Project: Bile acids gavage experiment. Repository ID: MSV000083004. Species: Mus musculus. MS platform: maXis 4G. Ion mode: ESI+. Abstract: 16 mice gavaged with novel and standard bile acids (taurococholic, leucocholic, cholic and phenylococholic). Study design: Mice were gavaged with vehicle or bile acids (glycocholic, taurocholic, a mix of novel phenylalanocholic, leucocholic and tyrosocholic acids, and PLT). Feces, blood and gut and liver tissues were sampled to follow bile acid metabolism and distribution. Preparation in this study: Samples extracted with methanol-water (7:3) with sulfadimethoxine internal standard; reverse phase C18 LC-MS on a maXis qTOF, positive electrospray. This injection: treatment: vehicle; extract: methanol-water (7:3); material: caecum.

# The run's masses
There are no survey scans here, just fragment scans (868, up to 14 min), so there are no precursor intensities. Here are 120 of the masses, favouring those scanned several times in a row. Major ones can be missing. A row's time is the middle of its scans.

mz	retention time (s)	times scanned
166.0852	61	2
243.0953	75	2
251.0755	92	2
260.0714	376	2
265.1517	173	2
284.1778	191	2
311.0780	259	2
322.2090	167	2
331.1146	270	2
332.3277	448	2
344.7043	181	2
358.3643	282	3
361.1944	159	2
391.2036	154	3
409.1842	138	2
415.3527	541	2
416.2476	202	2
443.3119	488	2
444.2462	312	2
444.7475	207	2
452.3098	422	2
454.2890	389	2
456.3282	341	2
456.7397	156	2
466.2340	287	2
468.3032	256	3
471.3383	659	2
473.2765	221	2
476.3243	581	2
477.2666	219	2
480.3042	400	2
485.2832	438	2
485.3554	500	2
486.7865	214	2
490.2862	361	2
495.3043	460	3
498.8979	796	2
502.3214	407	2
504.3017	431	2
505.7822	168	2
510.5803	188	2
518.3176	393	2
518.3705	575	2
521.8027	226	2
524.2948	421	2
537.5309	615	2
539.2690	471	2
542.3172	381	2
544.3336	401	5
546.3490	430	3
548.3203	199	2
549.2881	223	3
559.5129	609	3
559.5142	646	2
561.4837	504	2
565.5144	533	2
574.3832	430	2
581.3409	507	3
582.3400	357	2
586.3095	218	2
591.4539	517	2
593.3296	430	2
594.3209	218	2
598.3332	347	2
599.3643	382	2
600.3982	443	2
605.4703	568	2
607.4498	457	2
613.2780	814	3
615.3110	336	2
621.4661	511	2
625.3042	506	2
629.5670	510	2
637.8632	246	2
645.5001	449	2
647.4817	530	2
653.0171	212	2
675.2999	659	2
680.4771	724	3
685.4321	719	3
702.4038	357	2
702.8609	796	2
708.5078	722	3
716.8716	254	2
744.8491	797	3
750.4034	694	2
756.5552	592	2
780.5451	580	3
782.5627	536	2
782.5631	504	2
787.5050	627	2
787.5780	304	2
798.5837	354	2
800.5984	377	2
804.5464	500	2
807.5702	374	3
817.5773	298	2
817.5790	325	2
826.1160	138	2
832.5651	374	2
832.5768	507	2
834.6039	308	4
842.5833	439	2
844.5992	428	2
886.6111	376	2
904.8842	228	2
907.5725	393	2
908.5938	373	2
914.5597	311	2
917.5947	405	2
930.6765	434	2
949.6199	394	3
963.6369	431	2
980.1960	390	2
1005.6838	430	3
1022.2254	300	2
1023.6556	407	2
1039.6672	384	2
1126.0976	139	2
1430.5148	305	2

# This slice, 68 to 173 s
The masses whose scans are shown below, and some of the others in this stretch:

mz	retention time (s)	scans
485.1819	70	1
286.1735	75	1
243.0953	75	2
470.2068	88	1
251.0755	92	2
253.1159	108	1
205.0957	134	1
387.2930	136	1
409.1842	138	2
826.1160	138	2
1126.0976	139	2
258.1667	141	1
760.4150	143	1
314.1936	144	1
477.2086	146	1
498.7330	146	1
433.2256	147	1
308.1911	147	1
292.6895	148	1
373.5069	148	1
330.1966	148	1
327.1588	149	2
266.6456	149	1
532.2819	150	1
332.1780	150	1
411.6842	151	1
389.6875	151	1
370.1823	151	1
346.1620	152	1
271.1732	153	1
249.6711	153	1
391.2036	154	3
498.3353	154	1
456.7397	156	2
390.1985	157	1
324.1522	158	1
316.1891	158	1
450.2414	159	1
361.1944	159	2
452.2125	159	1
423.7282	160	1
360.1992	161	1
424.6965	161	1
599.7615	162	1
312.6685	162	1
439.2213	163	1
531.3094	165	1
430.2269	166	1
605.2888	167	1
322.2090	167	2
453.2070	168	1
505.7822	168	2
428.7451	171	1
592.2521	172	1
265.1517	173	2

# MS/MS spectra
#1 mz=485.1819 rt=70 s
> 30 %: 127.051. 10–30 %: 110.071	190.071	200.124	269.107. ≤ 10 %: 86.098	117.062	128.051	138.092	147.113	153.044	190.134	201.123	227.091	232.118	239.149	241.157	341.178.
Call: Best ion formula, uncertain: C20H29N4O10+. A better scan would help confirm this.
Peak formulas, by exact mass: 110.071: C5H8N3+; 127.051: C5H7N2O2+; 147.113: C6H15N2O2+; 190.071: C7H12NO5+; 190.134: C11H16N3+; 201.123: C9H17N2O3+; 227.091: C11H15O5+; 232.118: C10H18NO5+

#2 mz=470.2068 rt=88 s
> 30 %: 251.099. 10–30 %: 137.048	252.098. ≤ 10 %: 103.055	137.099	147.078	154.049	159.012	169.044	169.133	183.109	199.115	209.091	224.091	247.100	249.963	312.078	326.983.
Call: By mass alone: 103.055 C8H7+.

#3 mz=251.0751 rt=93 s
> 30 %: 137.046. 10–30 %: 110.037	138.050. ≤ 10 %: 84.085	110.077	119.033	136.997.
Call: Candidate ion formulas, none certain: C10H11N4O4+, score 0.10.

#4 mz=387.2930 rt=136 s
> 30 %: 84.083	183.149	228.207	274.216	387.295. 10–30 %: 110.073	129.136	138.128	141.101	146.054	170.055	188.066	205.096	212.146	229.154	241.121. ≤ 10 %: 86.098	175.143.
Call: Likely formula C19H38N4O4 ([M+H]+, ion C19H39N4O4+). A better scan would help confirm this.
Peak formulas, by exact mass: 138.128: C9H16N+; 170.055: C6H8N3O3+; 183.149: C10H19N2O+; 188.066: C6H10N3O4+; 228.207: C12H26N3O+; 229.154: C11H21N2O3+; 387.295: C19H39N4O4+ (precursor)

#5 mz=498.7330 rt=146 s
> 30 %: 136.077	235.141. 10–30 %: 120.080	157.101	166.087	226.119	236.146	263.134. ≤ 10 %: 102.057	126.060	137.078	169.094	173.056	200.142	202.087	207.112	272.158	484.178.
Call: By mass alone: 157.101 C12H13+, 136.077 C8H10NO+.

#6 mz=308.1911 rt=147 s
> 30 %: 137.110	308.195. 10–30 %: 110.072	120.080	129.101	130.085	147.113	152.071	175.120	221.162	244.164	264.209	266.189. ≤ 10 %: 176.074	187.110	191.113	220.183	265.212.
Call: No annotation.

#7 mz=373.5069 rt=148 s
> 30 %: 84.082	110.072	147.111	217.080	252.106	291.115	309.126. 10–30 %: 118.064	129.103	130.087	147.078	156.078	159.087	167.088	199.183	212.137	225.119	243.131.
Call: By mass alone: 130.087 C6H12NO2+, 129.103 C6H13N2O+, 118.064 C8H8N+.

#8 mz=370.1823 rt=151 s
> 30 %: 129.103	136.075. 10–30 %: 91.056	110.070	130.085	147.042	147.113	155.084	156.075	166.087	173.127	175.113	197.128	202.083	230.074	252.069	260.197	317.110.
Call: By mass alone: 166.087 C9H12NO2+, 129.103 C6H13N2O+.

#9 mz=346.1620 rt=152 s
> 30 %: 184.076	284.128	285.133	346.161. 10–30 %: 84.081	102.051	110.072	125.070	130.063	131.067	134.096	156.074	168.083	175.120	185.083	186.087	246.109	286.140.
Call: By mass alone: 134.096 C9H12N+, 84.081 C5H10N+.

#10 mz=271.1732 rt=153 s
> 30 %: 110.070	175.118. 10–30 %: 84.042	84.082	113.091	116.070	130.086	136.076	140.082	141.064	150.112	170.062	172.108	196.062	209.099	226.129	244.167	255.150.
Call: Best ion formula, uncertain: C12H23N4O3+. A better scan would help confirm this.

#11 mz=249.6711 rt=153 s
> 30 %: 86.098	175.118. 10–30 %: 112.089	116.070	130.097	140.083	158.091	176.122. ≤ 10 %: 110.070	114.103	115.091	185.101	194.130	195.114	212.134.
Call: No annotation.

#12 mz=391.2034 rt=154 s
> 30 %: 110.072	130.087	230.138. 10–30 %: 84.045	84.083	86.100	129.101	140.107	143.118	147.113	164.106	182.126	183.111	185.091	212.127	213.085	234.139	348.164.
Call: Likely formula C17H30N2O8 ([M+H]+, ion C17H31N2O8+). Class: Carboxylic acids and derivatives. A better scan would help confirm this.
Peak formulas, by exact mass: 130.087: C6H12NO2+; 140.107: C8H14NO+; 143.118: C7H15N2O+; 147.113: C6H15N2O2+; 164.106: C10H14NO+; 212.127: C11H18NO3+; 230.138: C11H20NO4+; 348.164: C15H26NO8+ loss of C2H5N
Chance of each structure for C17H30N2O8 [M+H]+: CC(C)CC(NCC(=O)C(O)C(O)C(O)CO)C(=O)N1CCCC1C(=O)O (in silico) 14%; other 86%

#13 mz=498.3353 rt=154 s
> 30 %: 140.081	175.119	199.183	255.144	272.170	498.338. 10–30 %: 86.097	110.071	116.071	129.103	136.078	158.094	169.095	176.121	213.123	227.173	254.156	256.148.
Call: Likely formula C23H43N7O5 ([M+H]+, ion C23H44N7O5+).
Peak formulas, by exact mass: 86.097: C5H12N+; 110.071: C5H8N3+; 116.071: C5H10NO2+; 129.103: C6H13N2O+; 140.081: C6H10N3O+; 169.095: C6H11N5O+•; 175.119: C6H15N4O2+; 213.123: C10H17N2O3+; 498.338: C23H44N7O5+ (precursor)
Chance of each structure for C23H43N7O5 [M+H]+: CCC(C)C(N)C(=O)NC(C(=O)N1CCCC1C(=O)NC(CCCNC(=N)N)C(=O)O)C(C)CC (in silico) 5%; CCC(C)C(NC(=O)C(N)CC(C)C)C(=O)N1CCCC1C(=O)NC(CCCNC(=N)N)C(=O)O (in silico) 3%; CCC(C)C(N)C(=O)NC(CC(C)C)C(=O)N1CCCC1C(=O)NC(CCCNC(=N)N)C(=O)O (in silico) 3%; other 89%

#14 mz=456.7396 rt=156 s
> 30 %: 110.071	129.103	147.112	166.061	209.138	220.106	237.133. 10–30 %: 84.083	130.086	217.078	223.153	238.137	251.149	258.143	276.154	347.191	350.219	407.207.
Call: By mass alone: 147.112 C6H15N2O2+, 129.103 C6H13N2O+.

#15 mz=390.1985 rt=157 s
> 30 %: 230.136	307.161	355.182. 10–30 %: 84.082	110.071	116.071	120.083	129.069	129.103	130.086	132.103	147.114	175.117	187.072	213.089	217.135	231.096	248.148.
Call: Best ion formula, uncertain: C20H28N3O5+. Another ion of the same compound would help confirm this.

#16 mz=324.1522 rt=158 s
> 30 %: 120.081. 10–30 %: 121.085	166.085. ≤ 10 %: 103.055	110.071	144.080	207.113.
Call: Likely formula C15H21N3O5 ([M+H]+, ion C15H22N3O5+).
Peak formulas, by exact mass: 103.055: C8H7+; 110.071: C5H8N3+; 120.081: C8H10N+; 144.080: C10H10N+; 207.113: C11H15N2O2+

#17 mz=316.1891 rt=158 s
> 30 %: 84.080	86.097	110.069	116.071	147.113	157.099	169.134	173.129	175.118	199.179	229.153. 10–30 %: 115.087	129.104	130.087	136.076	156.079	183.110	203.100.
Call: Best ion formula, uncertain: C19H26NO3+. The call may need more than this one scan. Some main peaks are unassigned, so the spectrum may be mixed.

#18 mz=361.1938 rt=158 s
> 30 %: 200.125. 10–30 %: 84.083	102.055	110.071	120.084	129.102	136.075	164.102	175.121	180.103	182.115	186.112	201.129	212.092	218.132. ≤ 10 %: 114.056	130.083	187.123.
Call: Best ion formula, uncertain: C16H29N2O7+. A better scan would help confirm this.

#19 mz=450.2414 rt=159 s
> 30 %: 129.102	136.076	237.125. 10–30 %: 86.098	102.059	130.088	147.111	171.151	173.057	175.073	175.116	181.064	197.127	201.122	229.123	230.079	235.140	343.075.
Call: By mass alone: 129.102 C6H13N2O+.

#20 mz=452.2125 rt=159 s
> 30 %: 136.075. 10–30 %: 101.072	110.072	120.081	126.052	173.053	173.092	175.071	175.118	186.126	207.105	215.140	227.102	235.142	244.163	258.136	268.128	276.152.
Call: By mass alone: 173.092 C7H13N2O3+, 120.081 C8H10N+, 101.072 C4H9N2O+.

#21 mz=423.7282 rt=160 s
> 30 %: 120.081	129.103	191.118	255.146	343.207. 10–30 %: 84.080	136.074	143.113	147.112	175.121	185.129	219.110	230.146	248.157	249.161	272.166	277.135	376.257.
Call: By mass alone: 147.112 C6H15N2O2+, 129.103 C6H13N2O+, 120.081 C8H10N+, 84.080 C5H10N+.

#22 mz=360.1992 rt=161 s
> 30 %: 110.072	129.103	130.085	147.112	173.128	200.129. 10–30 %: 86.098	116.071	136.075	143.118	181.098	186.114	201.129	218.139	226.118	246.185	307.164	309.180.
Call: By mass alone: 143.118 C7H15N2O+, 129.103 C6H13N2O+, 116.071 C5H10NO2+.

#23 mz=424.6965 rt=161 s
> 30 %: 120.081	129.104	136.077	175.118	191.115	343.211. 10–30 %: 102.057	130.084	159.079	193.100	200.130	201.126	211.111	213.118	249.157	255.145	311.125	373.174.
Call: By mass alone: 120.081 C8H10N+.

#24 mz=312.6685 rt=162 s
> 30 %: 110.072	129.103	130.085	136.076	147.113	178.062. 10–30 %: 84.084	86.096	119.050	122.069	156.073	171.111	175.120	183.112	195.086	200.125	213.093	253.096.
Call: By mass alone: 86.096 C5H12N+.

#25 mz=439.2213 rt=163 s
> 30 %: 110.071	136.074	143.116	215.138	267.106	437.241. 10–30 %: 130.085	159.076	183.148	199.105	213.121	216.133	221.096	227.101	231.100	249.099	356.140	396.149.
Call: By mass alone: 159.076 C6H11N2O3+, 110.071 C5H8N3+.

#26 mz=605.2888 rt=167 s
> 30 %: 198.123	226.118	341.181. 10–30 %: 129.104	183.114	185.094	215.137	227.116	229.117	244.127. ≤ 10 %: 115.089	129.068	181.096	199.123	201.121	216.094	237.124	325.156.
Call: Likely formula C28H40N6O9 ([M+H]+, ion C28H41N6O9+). Class: Polypeptides. A better scan would help confirm this.
Peak formulas, by exact mass: 185.094: C11H11N3+•; 198.123: C7H14N6O+•; 199.123: C13H15N2+; 226.118: C10H16N3O3+; 229.117: C8H15N5O3+•; 237.124: C12H17N2O3+; 244.127: C5H18N5O6+; 325.156: C19H21N2O3+
Chance of each structure for C28H40N6O9 [M+H]+: CC(O)C(N)C(=O)NC(Cc1ccc(O)cc1)C(=O)N1CCCC1C(=O)NC(CCC(N)=O)C(=O)N1CCCC1C(=O)O (in silico) 16%; other 84%

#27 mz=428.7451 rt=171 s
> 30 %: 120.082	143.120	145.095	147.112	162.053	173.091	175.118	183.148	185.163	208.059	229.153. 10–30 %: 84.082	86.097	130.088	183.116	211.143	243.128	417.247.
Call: By mass alone: 120.082 C8H10N+, 86.097 C5H12N+.

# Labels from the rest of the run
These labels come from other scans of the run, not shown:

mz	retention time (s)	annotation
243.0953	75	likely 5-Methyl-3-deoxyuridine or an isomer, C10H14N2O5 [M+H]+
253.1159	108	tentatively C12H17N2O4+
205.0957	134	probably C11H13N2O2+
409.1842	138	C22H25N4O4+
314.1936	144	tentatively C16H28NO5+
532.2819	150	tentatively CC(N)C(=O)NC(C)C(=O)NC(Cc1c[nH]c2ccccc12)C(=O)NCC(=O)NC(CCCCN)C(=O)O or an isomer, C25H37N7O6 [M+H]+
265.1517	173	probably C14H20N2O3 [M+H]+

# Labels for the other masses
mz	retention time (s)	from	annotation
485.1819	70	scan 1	tentatively C20H29N4O10+
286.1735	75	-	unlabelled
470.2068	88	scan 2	unlabelled
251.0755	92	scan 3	unlabelled
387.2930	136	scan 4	probably C19H38N4O4 [M+H]+
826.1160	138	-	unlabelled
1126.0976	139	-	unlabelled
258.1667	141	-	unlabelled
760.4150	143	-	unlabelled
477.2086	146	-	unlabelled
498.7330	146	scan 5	unlabelled
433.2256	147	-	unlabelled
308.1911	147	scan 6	unlabelled
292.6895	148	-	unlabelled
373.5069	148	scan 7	unlabelled
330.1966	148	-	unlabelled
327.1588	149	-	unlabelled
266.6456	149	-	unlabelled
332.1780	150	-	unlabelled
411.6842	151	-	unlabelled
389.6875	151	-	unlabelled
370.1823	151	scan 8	unlabelled
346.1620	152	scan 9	unlabelled
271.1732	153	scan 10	tentatively C12H23N4O3+
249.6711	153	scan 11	unlabelled
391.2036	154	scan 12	probably C17H30N2O8 [M+H]+
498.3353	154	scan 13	probably C23H43N7O5 [M+H]+
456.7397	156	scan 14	unlabelled
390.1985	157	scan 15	tentatively C20H28N3O5+
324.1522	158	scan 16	probably C15H21N3O5 [M+H]+
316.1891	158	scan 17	tentatively C19H26NO3+ (the spectrum may be mixed)
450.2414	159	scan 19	unlabelled
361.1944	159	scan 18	tentatively C16H29N2O7+
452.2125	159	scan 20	unlabelled
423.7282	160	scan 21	unlabelled
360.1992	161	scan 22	unlabelled
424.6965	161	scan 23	unlabelled
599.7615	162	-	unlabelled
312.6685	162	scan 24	unlabelled
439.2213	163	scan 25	unlabelled
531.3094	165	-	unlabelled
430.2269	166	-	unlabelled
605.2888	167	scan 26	probably C28H40N6O9 [M+H]+
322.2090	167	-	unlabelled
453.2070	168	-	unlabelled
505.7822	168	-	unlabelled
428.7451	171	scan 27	unlabelled
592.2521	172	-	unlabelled